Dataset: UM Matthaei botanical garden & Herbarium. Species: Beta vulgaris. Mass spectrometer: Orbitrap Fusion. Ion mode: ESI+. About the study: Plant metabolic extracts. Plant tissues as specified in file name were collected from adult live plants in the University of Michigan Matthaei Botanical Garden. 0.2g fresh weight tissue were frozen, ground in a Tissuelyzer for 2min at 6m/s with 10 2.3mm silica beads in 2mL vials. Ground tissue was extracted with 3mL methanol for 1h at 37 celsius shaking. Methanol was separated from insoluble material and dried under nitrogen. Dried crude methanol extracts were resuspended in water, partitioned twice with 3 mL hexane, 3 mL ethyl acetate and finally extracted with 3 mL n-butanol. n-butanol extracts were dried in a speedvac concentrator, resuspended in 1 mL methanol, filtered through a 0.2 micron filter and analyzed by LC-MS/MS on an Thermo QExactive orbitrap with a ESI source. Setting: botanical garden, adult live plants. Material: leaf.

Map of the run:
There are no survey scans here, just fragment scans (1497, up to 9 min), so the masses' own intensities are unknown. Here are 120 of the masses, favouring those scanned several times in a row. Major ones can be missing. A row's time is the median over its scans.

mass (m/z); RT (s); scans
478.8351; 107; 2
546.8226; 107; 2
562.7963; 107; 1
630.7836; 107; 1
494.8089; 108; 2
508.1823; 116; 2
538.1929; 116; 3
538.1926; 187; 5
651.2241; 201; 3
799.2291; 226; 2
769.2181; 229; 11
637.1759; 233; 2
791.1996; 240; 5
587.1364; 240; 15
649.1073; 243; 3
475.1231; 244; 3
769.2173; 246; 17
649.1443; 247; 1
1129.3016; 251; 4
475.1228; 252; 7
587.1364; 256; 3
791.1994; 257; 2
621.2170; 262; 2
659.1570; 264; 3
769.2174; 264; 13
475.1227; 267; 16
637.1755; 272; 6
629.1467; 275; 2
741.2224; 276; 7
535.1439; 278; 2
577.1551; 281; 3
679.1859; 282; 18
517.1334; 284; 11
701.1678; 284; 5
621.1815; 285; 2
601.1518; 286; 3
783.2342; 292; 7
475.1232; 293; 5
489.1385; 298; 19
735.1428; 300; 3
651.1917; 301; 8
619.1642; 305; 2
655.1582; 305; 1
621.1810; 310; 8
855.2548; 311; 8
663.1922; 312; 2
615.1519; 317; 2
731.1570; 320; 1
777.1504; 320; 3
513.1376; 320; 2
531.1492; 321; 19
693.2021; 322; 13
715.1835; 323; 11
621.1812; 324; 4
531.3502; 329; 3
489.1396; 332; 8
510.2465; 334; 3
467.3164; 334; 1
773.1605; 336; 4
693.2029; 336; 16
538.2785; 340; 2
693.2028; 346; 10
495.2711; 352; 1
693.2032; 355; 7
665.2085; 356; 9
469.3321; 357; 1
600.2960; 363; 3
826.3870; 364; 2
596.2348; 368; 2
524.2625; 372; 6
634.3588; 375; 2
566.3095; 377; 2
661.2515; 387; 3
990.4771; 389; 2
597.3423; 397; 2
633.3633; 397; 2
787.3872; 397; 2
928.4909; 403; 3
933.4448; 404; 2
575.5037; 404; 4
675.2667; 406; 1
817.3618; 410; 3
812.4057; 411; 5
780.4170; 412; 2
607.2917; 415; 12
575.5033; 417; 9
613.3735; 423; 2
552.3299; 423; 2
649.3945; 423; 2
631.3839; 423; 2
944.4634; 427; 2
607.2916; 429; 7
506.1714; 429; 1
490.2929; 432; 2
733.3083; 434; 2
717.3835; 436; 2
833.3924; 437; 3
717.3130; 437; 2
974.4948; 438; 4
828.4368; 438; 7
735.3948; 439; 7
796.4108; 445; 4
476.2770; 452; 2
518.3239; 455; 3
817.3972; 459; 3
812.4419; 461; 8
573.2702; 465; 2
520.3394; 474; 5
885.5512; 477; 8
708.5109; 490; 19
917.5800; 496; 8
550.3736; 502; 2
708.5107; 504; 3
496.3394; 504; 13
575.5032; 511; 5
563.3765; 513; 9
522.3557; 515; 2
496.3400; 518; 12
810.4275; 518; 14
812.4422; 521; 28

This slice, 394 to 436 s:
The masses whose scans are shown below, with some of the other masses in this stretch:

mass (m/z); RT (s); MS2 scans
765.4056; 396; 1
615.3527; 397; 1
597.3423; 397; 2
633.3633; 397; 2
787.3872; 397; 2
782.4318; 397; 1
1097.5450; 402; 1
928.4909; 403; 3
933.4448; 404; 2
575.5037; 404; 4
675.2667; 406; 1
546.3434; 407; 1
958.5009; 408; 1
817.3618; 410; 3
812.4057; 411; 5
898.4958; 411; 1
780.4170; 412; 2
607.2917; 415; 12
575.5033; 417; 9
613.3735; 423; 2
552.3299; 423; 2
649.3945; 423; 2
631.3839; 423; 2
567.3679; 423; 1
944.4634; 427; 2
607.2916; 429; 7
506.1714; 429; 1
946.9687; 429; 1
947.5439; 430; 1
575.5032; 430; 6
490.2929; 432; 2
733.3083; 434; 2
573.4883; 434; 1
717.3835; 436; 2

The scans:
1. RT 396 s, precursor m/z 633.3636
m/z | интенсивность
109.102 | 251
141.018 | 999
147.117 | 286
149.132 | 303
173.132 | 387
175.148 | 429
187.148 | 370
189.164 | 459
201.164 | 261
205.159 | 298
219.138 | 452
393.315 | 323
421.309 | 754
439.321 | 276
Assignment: Tentatively C=C1CCC2(C(=O)O)CCC3(C)C(=CCC4C5(C)CCC(OC6OC(C(=O)O)C(O)C(O)C6O)C(C)(CO)C5CCC43C)C2C1 or a related isomer (C35H52O10, [M+H]+). Estimated probability 0.50.
Fragment ions: 109.102 = C8H13+; 141.018 = C6H5O4+; 147.117 = C11H15+; 149.132 = C11H17+; 173.132 = C13H17+; 175.148 = C13H19+; 187.148 = C14H19+; 189.164 = C14H21+; 201.164 = C15H21+; 205.159 = C14H21O+; 219.138 = C14H19O2+; 393.315 = C28H41O+; 421.309 = C29H41O2+; 439.321 = C29H43O3+

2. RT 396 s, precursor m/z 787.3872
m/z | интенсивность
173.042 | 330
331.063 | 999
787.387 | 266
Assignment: C40H60NaO14+; most likely C40H60O14 as [M+Na]+. No structure assigned. Estimated probability 1.00.
Fragment ions: 173.042 = C5H10NaO5+; 331.063 = C11H16NaO10+; 787.387 = precursor

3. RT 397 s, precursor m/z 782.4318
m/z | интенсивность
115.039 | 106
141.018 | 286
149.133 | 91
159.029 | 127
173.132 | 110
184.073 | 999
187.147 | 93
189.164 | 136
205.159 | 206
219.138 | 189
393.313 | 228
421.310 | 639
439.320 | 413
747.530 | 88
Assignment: Comes out with scan 2, and together they fit one molecule, C40H60O14, as [M+Na]+ there and [M+NH4]+ here. Without that clue: Low-mass fragments fit 173.132 C13H17+, 149.133 C11H17+, 115.039 C5H7O3+.

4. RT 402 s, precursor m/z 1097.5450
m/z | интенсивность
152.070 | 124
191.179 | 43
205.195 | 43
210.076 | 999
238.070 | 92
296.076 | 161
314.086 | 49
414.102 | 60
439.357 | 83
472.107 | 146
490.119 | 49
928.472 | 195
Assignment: Best ion formula, uncertain: C53H86NaO22+. This ion alone may not settle the call. Much of the strong signal is not assigned to this ion.

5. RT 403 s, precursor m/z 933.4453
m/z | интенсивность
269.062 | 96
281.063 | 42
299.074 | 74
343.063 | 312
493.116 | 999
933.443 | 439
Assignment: Tentatively CC1(C)CCC2C(=O)CC3(C)C(=CCC4C5(C)CCC(OC6OC(C(=O)O)C(O)C(OC7OCC(O)C(O)C7O)C6OC6OC(CO)C(O)C(O)C6O)C(C)(C=O)C5CCC43C)C2C1 or a related isomer (C46H70O18, [M+Na]+). Estimated probability 0.51.
Possible structures for C46H70O18 [M+Na]+ (probability): CC1(C)CCC2C(=O)CC3(C)C(=CCC4C5(C)CCC(OC6OC(C(=O)O)C(O)C(OC7OCC(O)C(O)C7O)C6OC6OC(CO)C(O)C(O)C6O)C(C)(C=O)C5CCC43C)C2C1: 0.18; something else: 0.82
Fragment ions: 269.062 = C10H14NaO7+; 281.063 = C11H14NaO7+; 299.074 = C11H16NaO8+; 343.063 = C12H16NaO10+; 933.443 = precursor

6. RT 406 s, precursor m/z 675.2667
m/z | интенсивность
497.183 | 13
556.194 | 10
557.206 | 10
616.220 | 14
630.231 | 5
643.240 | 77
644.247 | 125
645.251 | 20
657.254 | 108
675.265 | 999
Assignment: Precursor loses CH4O to 643.240. Candidate ion formulas, none certain: C35H39N4O10+ 0.24.

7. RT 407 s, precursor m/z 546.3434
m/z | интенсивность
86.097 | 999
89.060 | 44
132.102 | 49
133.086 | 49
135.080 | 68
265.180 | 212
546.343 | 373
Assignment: Best ion formula, uncertain: C31H48NO7+. Estimated probability 0.68.
Fragment ions: 86.097 = C5H12N+; 132.102 = C6H14NO2+; 135.080 = C9H11O+; 265.180 = C16H25O3+; 546.343 = precursor

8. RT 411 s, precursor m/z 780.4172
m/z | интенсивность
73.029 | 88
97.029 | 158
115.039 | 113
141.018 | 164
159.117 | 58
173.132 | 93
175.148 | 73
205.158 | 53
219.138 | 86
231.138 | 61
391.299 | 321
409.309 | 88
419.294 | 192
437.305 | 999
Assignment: C40H62NO14+; most likely C40H58O14 as [M+NH4]+. No structure assigned. Estimated probability 0.99.
Fragment ions: 73.029 = C3H5O2+; 97.029 = C5H5O2+; 115.039 = C5H7O3+; 141.018 = C6H5O4+; 159.117 = C12H15+; 173.132 = C13H17+; 175.148 = C13H19+; 205.158 = C14H21O+; 219.138 = C14H19O2+; 231.138 = C15H19O2+; 391.299 = C28H39O+; 409.309 = C28H41O2+; 419.294 = C29H39O2+; 437.305 = C29H41O3+

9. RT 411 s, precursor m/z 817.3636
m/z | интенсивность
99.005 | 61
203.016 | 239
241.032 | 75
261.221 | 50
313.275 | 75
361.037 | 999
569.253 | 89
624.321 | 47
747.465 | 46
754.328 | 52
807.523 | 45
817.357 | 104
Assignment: Best ion formula, uncertain: C40H58NaO16+. Estimated probability 0.66.
Fragment ions: 99.005 = C2H4NaO3+; 203.016 = C5H8NaO7+; 241.032 = C8H10NaO7+; 261.221 = C18H29O+; 313.275 = C19H37O3+; 361.037 = C11H14NaO12+; 817.357 = precursor

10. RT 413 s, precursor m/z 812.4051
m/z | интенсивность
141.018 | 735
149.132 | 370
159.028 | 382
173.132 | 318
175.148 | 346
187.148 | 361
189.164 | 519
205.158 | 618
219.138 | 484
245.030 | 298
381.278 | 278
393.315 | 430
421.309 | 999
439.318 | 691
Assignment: C40H62NO16+; most likely C40H58O16 as [M+NH4]+. No structure assigned. Estimated probability 0.94.
Fragment ions: 141.018 = C6H5O4+; 149.132 = C11H17+; 159.028 = C6H7O5+; 173.132 = C13H17+; 175.148 = C13H19+; 187.148 = C14H19+; 189.164 = C14H21+; 205.158 = C14H21O+; 219.138 = C14H19O2+; 245.030 = C9H9O8+; 381.278 = C26H37O2+; 393.315 = C28H41O+; 421.309 = C29H41O2+

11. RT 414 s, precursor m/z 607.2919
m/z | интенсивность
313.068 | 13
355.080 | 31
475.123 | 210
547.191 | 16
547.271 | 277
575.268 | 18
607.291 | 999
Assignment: Best ion formula, uncertain: C36H39N4O5+. Estimated probability 0.55.
Possible structures for C36H38N4O5 [M+H]+ (probability): C=Cc1c(C)c2cc3c(C=C)c(C)c(cc4nc(cc5nc(cc1[nH]2)C(C)=C5CCC(=O)O)C(CCC(=O)O)=C4C)n3CCO: 0.06; CCC1=C(C)C2=NC1=CC1=NC3=C(CC(=O)C3=C1C)C1=NC(=CC3=NC(=C2)C(C(C)OC(C)=O)=C3C)C(C)C1CCC(=O)OC (in silico): 0.04; C=CC1=C(C)c2cc3[nH]c(cc4c(CCC(=O)O)c(C)c(cc5nc(cc1n2)C(C)=C5C=C)n4CCO)c(CCC(=O)O)c3C: 0.03; something else: 0.87
Fragment ions: 547.271 = C34H35N4O3+ loss of C2H4O2; 575.268 = C35H35N4O4+ loss of CH4O; 607.291 = precursor

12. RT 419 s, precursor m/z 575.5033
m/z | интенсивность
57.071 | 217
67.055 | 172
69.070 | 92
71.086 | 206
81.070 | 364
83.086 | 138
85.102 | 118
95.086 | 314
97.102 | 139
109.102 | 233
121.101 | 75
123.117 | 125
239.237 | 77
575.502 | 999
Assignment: C37H67O4+; most likely C37H68O5 as [M+H-H2O]+. No structure assigned. Estimated probability 0.94. Likely class: Glycerolipids.
Fragment ions: 57.071 = C4H9+; 67.055 = C5H7+; 69.070 = C5H9+; 71.086 = C5H11+; 81.070 = C6H9+; 83.086 = C6H11+; 85.102 = C6H13+; 95.086 = C7H11+; 97.102 = C7H13+; 109.102 = C8H13+; 121.101 = C9H13+; 123.117 = C9H15+; 239.237 = C16H31O+; 575.502 = precursor

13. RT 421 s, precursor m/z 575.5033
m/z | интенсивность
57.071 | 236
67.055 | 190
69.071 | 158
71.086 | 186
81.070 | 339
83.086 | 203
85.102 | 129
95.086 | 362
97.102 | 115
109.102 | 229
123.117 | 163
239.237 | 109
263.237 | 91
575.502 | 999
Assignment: C37H67O4+; most likely C37H68O5 as [M+H-H2O]+. No structure assigned. Estimated probability 0.93.
Fragment ions: 57.071 = C4H9+; 67.055 = C5H7+; 69.071 = C5H9+; 71.086 = C5H11+; 81.070 = C6H9+; 83.086 = C6H11+; 85.102 = C6H13+; 95.086 = C7H11+; 97.102 = C7H13+; 109.102 = C8H13+; 123.117 = C9H15+; 239.237 = C16H31O+; 263.237 = C18H31O+; 575.502 = precursor

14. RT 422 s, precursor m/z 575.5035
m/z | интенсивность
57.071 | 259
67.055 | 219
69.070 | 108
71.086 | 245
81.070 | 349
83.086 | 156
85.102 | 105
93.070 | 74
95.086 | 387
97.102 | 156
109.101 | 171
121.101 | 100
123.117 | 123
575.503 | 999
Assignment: C37H67O4+; most likely C37H68O5 as [M+H-H2O]+. No structure assigned. Estimated probability 0.93.
Fragment ions: 57.071 = C4H9+; 67.055 = C5H7+; 69.070 = C5H9+; 71.086 = C5H11+; 81.070 = C6H9+; 83.086 = C6H11+; 85.102 = C6H13+; 93.070 = C7H9+; 95.086 = C7H11+; 97.102 = C7H13+; 109.101 = C8H13+; 121.101 = C9H13+; 123.117 = C9H15+; 575.503 = precursor

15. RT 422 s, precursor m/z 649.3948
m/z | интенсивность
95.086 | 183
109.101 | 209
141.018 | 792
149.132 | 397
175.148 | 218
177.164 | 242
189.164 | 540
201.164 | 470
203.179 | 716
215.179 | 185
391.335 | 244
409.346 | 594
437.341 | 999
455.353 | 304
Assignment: CC1(C)CCC2(C(=O)O)CCC3(C)C(=CCC4C5(C)CCC(OC6OC(C(=O)O)C(O)C(O)C6O)C(C)(CO)C5CCC43C)C2C1 or a close isomer (C36H56O10, [M+H]+). Estimated probability 0.92.
Possible structures for C36H56O10 [M+H]+ (probability): CC1(C)CCC2(C(=O)O)CCC3(C)C(=CCC4C5(C)CCC(OC6OC(C(=O)O)C(O)C(O)C6O)C(C)(CO)C5CCC43C)C2C1: 0.48; something else: 0.52
Fragment ions: 95.086 = C7H11+; 109.101 = C8H13+; 141.018 = C6H5O4+; 149.132 = C11H17+; 175.148 = C13H19+; 177.164 = C13H21+; 189.164 = C14H21+; 201.164 = C15H21+; 203.179 = C15H23+; 215.179 = C16H23+; 391.335 = C29H43+; 409.346 = C29H45O+; 437.341 = C30H45O2+; 455.353 = C30H47O3+

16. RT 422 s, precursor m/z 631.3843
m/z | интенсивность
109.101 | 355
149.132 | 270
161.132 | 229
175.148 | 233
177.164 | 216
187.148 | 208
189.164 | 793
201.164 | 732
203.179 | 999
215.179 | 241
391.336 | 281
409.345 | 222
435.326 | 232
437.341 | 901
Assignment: Elutes with scan 15, and the two masses fit one molecule, C36H56O10, as [M+H]+ there and [M+H-H2O]+ here. That would make the ion C36H55O9+.
Fragment ions: 109.101 = C8H13+; 149.132 = C11H17+; 161.132 = C12H17+; 175.148 = C13H19+; 177.164 = C13H21+; 187.148 = C14H19+; 189.164 = C14H21+; 201.164 = C15H21+; 203.179 = C15H23+; 215.179 = C16H23+; 391.336 = C29H43+; 409.345 = C29H45O+; 435.326 = C30H43O2+; 437.341 = C30H45O2+

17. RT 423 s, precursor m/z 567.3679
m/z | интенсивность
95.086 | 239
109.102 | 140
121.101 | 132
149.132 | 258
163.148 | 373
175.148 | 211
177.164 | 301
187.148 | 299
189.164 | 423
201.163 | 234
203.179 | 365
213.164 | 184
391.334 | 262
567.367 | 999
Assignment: Ion formula C35H51O6+; adduct and structure open. Estimated probability 0.97.
Fragment ions: 95.086 = C7H11+; 109.102 = C8H13+; 121.101 = C9H13+; 149.132 = C11H17+; 163.148 = C12H19+; 175.148 = C13H19+; 177.164 = C13H21+; 187.148 = C14H19+; 189.164 = C14H21+; 201.163 = C15H21+; 203.179 = C15H23+; 213.164 = C16H21+; 391.334 = C29H43+; 567.367 = precursor

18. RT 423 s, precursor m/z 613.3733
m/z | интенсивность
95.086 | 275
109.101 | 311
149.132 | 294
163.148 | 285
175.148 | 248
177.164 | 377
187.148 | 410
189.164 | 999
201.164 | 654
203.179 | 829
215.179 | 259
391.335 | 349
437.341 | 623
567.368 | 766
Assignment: Elutes with scan 15, and together they fit one molecule, C36H56O10, as [M+H]+ there and [M+H-2H2O]+ here. Tentatively CC1(C)CCC2(C(=O)O)CCC3(C)C(=CCC4C5(C)CCC(OC6OC(C(=O)O)C(O)C(O)C6O)C(C)(CO)C5CCC43C)C2C1 or a related isomer (C36H56O10, [M+H-2H2O]+). Estimated probability 0.51. Likely class: Prenol lipids.
Fragment ions: 95.086 = C7H11+; 109.101 = C8H13+; 149.132 = C11H17+; 163.148 = C12H19+; 175.148 = C13H19+; 177.164 = C13H21+; 187.148 = C14H19+; 189.164 = C14H21+; 201.164 = C15H21+; 203.179 = C15H23+; 215.179 = C16H23+; 391.335 = C29H43+; 437.341 = C30H45O2+; 567.368 = C35H51O6+ loss of CH2O2

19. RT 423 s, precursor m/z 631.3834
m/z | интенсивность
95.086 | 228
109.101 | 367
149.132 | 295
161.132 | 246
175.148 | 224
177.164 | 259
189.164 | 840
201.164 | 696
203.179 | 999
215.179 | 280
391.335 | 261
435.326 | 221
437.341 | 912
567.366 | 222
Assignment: Comes out with scan 15, and together they fit one molecule, C36H56O10, as [M+H]+ there and [M+H-H2O]+ here. Tentatively CC1(C)CCC2(C(=O)O)CCC3(C)C(=CCC4C5(C)CCC(OC6OC(C(=O)O)C(O)C(O)C6O)C(C)(CO)C5CCC43C)C2C1 or a related isomer (C36H56O10, [M+H-H2O]+). Estimated probability 0.58.
Possible structures for C36H56O10 [M+H-H2O]+ (probability): CC1(C)CCC2(C(=O)O)CCC3(C)C(=CCC4C5(C)CCC(OC6OC(C(=O)O)C(O)C(O)C6O)C(C)(CO)C5CCC43C)C2C1: 0.27; something else: 0.73
Fragment ions: 95.086 = C7H11+; 109.101 = C8H13+; 149.132 = C11H17+; 161.132 = C12H17+; 175.148 = C13H19+; 177.164 = C13H21+; 189.164 = C14H21+; 201.164 = C15H21+; 203.179 = C15H23+; 215.179 = C16H23+; 391.335 = C29H43+; 435.326 = C30H43O2+; 437.341 = C30H45O2+; 567.366 = C35H51O6+ loss of CH2O2 + H2O

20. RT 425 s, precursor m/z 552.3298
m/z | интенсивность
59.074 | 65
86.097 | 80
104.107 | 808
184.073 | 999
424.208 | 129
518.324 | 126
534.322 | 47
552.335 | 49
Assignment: Tentatively the lipid LPC 18:2;O2 (C26H50NO9P, [M+H]+). Estimated probability 0.88.
Fragment ions: 86.097 = C5H12N+; 104.107 = C5H14NO+; 184.073 = C5H15NO4P+; 424.208 = C18H35NO8P+; 534.322 = C26H49NO8P+ loss of H2O; 552.335 = precursor

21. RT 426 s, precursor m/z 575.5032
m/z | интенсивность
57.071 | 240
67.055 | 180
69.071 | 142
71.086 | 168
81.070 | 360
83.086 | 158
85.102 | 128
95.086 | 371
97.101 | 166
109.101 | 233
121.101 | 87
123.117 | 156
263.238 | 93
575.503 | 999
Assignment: C37H67O4+; most likely C37H68O5 as [M+H-H2O]+. No structure assigned. Estimated probability 0.93.
Fragment ions: 57.071 = C4H9+; 67.055 = C5H7+; 69.071 = C5H9+; 71.086 = C5H11+; 81.070 = C6H9+; 83.086 = C6H11+; 85.102 = C6H13+; 95.086 = C7H11+; 97.101 = C7H13+; 109.101 = C8H13+; 121.101 = C9H13+; 123.117 = C9H15+; 263.238 = C18H31O+; 575.503 = precursor

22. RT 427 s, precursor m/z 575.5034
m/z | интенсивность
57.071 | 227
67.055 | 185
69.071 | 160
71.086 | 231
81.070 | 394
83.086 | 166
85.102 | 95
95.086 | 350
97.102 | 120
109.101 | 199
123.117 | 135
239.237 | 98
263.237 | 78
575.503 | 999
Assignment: C37H67O4+; most likely C37H68O5 as [M+H-H2O]+. No structure assigned. Estimated probability 0.94.
Fragment ions: 57.071 = C4H9+; 67.055 = C5H7+; 69.071 = C5H9+; 71.086 = C5H11+; 81.070 = C6H9+; 83.086 = C6H11+; 85.102 = C6H13+; 95.086 = C7H11+; 97.102 = C7H13+; 109.101 = C8H13+; 123.117 = C9H15+; 239.237 = C16H31O+; 263.237 = C18H31O+; 575.503 = precursor

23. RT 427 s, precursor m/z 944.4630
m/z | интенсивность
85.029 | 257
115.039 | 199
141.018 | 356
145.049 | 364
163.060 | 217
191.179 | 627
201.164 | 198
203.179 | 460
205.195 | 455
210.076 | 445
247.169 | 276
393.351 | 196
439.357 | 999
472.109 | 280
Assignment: Low-mass fragments fit 115.039 C5H7O3+, 85.029 C4H5O2+.

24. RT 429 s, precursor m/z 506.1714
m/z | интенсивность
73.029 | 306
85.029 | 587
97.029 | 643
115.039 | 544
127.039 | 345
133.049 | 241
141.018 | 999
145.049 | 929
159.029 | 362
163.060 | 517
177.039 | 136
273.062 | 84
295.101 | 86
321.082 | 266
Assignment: C17H32NO16+; most likely C17H28O16 as [M+NH4]+. No structure assigned. Estimated probability 0.99.
Fragment ions: 73.029 = C3H5O2+; 85.029 = C4H5O2+; 97.029 = C5H5O2+; 115.039 = C5H7O3+; 127.039 = C6H7O3+; 133.049 = C5H9O4+; 141.018 = C6H5O4+; 145.049 = C6H9O4+; 159.029 = C6H7O5+; 163.060 = C6H11O5+; 177.039 = C6H9O6+; 273.062 = C11H13O8+; 295.101 = C11H19O9+

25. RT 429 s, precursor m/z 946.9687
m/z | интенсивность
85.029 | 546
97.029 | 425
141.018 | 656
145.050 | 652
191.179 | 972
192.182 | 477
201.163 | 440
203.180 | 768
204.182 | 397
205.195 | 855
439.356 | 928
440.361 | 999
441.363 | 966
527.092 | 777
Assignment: Low-mass fragments fit 97.029 C5H5O2+, 85.029 C4H5O2+.

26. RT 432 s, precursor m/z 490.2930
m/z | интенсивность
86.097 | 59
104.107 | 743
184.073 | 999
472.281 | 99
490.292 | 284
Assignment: Fragments are those of a lysophosphatidylcholine. Mass fits LPC 16:3, C24H44NO7P, as [M+H]+.
Fragment ions: 86.097 = C5H12N+; 104.107 = C5H14NO+; 184.073 = C5H15NO4P+; 472.281 = C24H43NO6P+ loss of H2O; 490.292 = precursor

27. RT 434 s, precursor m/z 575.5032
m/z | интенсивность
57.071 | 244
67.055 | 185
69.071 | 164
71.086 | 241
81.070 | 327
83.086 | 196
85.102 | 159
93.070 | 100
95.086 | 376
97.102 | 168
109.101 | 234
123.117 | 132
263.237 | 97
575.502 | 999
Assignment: C37H67O4+; most likely C37H68O5 as [M+H-H2O]+. No structure assigned. Estimated probability 0.94.
Fragment ions: 57.071 = C4H9+; 67.055 = C5H7+; 69.071 = C5H9+; 71.086 = C5H11+; 81.070 = C6H9+; 83.086 = C6H11+; 85.102 = C6H13+; 93.070 = C7H9+; 95.086 = C7H11+; 97.102 = C7H13+; 109.101 = C8H13+; 123.117 = C9H15+; 263.237 = C18H31O+; 575.502 = precursor

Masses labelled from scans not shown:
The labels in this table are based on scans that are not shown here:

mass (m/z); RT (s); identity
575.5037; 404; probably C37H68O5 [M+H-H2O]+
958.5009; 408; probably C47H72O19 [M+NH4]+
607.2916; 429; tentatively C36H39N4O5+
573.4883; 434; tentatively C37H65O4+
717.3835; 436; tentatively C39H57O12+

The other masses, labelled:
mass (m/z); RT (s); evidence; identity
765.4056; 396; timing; probably [M+H]+ of the molecule that gives 787.3872 (C40H60O14)
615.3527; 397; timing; probably [M+H-H2O]+ of the molecule that gives 633.3633 (C35H52O10)
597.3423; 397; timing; probably [M+H-2H2O]+ of the molecule that gives 633.3633 (C35H52O10)
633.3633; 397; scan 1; tentatively C=C1CCC2(C(=O)O)CCC3(C)C(=CCC4C5(C)CCC(OC6OC(C(=O)O)C(O)C(O)C6O)C(C)(CO)C5CCC43C)C2C1 or an isomer, C35H52O10 [M+H]+
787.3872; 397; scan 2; probably C40H60O14 [M+Na]+
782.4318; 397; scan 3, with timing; probably [M+NH4]+ of the molecule that gives 787.3872 (C40H60O14)
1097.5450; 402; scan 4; tentatively C53H86NaO22+ (the spectrum may be mixed)
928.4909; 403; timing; probably [M+NH4]+ of the molecule that gives 933.4448 (C46H70O18)
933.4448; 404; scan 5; tentatively CC1(C)CCC2C(=O)CC3(C)C(=CCC4C5(C)CCC(OC6OC(C(=O)O)C(O)C(OC7OCC(O)C(O)C7O)C6OC6OC(CO)C(O)C(O)C6O)C(C)(C=O)C5CCC43C)C2C1 or an isomer, C46H70O18 [M+Na]+
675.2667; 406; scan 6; unlabelled
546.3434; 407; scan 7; tentatively C31H48NO7+
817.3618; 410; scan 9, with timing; probably [M+Na]+ of the molecule that gives 812.4057 (C40H58O16)
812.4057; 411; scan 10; probably C40H58O16 [M+NH4]+
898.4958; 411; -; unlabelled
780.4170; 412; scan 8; probably C40H58O14 [M+NH4]+
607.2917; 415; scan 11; tentatively C36H39N4O5+
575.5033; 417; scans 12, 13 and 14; probably C37H68O5 [M+H-H2O]+
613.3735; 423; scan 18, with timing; probably [M+H-2H2O]+ of the molecule that gives 649.3945 (C36H56O10)
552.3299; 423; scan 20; tentatively LPC 18:2;O2, C26H50NO9P [M+H]+
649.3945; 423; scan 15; CC1(C)CCC2(C(=O)O)CCC3(C)C(=CCC4C5(C)CCC(OC6OC(C(=O)O)C(O)C(O)C6O)C(C)(CO)C5CCC43C)C2C1 or an isomer, C36H56O10 [M+H]+
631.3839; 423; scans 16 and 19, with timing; probably [M+H-H2O]+ of the molecule that gives 649.3945 (C36H56O10)
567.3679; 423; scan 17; C35H51O6+
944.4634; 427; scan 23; unlabelled
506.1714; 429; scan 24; probably C17H28O16 [M+NH4]+
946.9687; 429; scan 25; unlabelled
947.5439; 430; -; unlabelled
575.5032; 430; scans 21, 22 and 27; probably C37H68O5 [M+H-H2O]+
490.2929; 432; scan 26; LPC 16:3, C24H44NO7P [M+H]+
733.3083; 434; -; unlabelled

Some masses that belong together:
- At 397 s, 3 masses probably come from one molecule, tentatively C=C1CCC2(C(=O)O)CCC3(C)C(=CCC4C5(C)CCC(OC6OC(C(=O)O)C(O)C(O)C6O)C(C)(CO)C5CCC43C)C2C1 or an isomer (C35H52O10): 633.3633 [M+H]+, 615.3527 [M+H-H2O]+ and 597.3423 [M+H-2H2O]+.
- At 397 s, 3 masses probably come from one molecule, C40H60O14: 787.3872 [M+Na]+, 765.4056 [M+H]+ and 782.4318 [M+NH4]+.
- At 404 s, 2 masses probably come from one molecule, tentatively CC1(C)CCC2C(=O)CC3(C)C(=CCC4C5(C)CCC(OC6OC(C(=O)O)C(O)C(OC7OCC(O)C(O)C7O)C6OC6OC(CO)C(O)C(O)C6O)C(C)(C=O)C5CCC43C)C2C1 or an isomer (C46H70O18): 933.4448 [M+Na]+ and 928.4909 [M+NH4]+.
- At 411 s, 2 masses probably come from one molecule, C40H58O16: 812.4057 [M+NH4]+ and 817.3618 [M+Na]+.
- At 423 s, 3 masses probably come from one molecule, CC1(C)CCC2(C(=O)O)CCC3(C)C(=CCC4C5(C)CCC(OC6OC(C(=O)O)C(O)C(O)C6O)C(C)(CO)C5CCC43C)C2C1 or an isomer (C36H56O10): 649.3945 [M+H]+, 631.3839 [M+H-H2O]+ and 613.3735 [M+H-2H2O]+.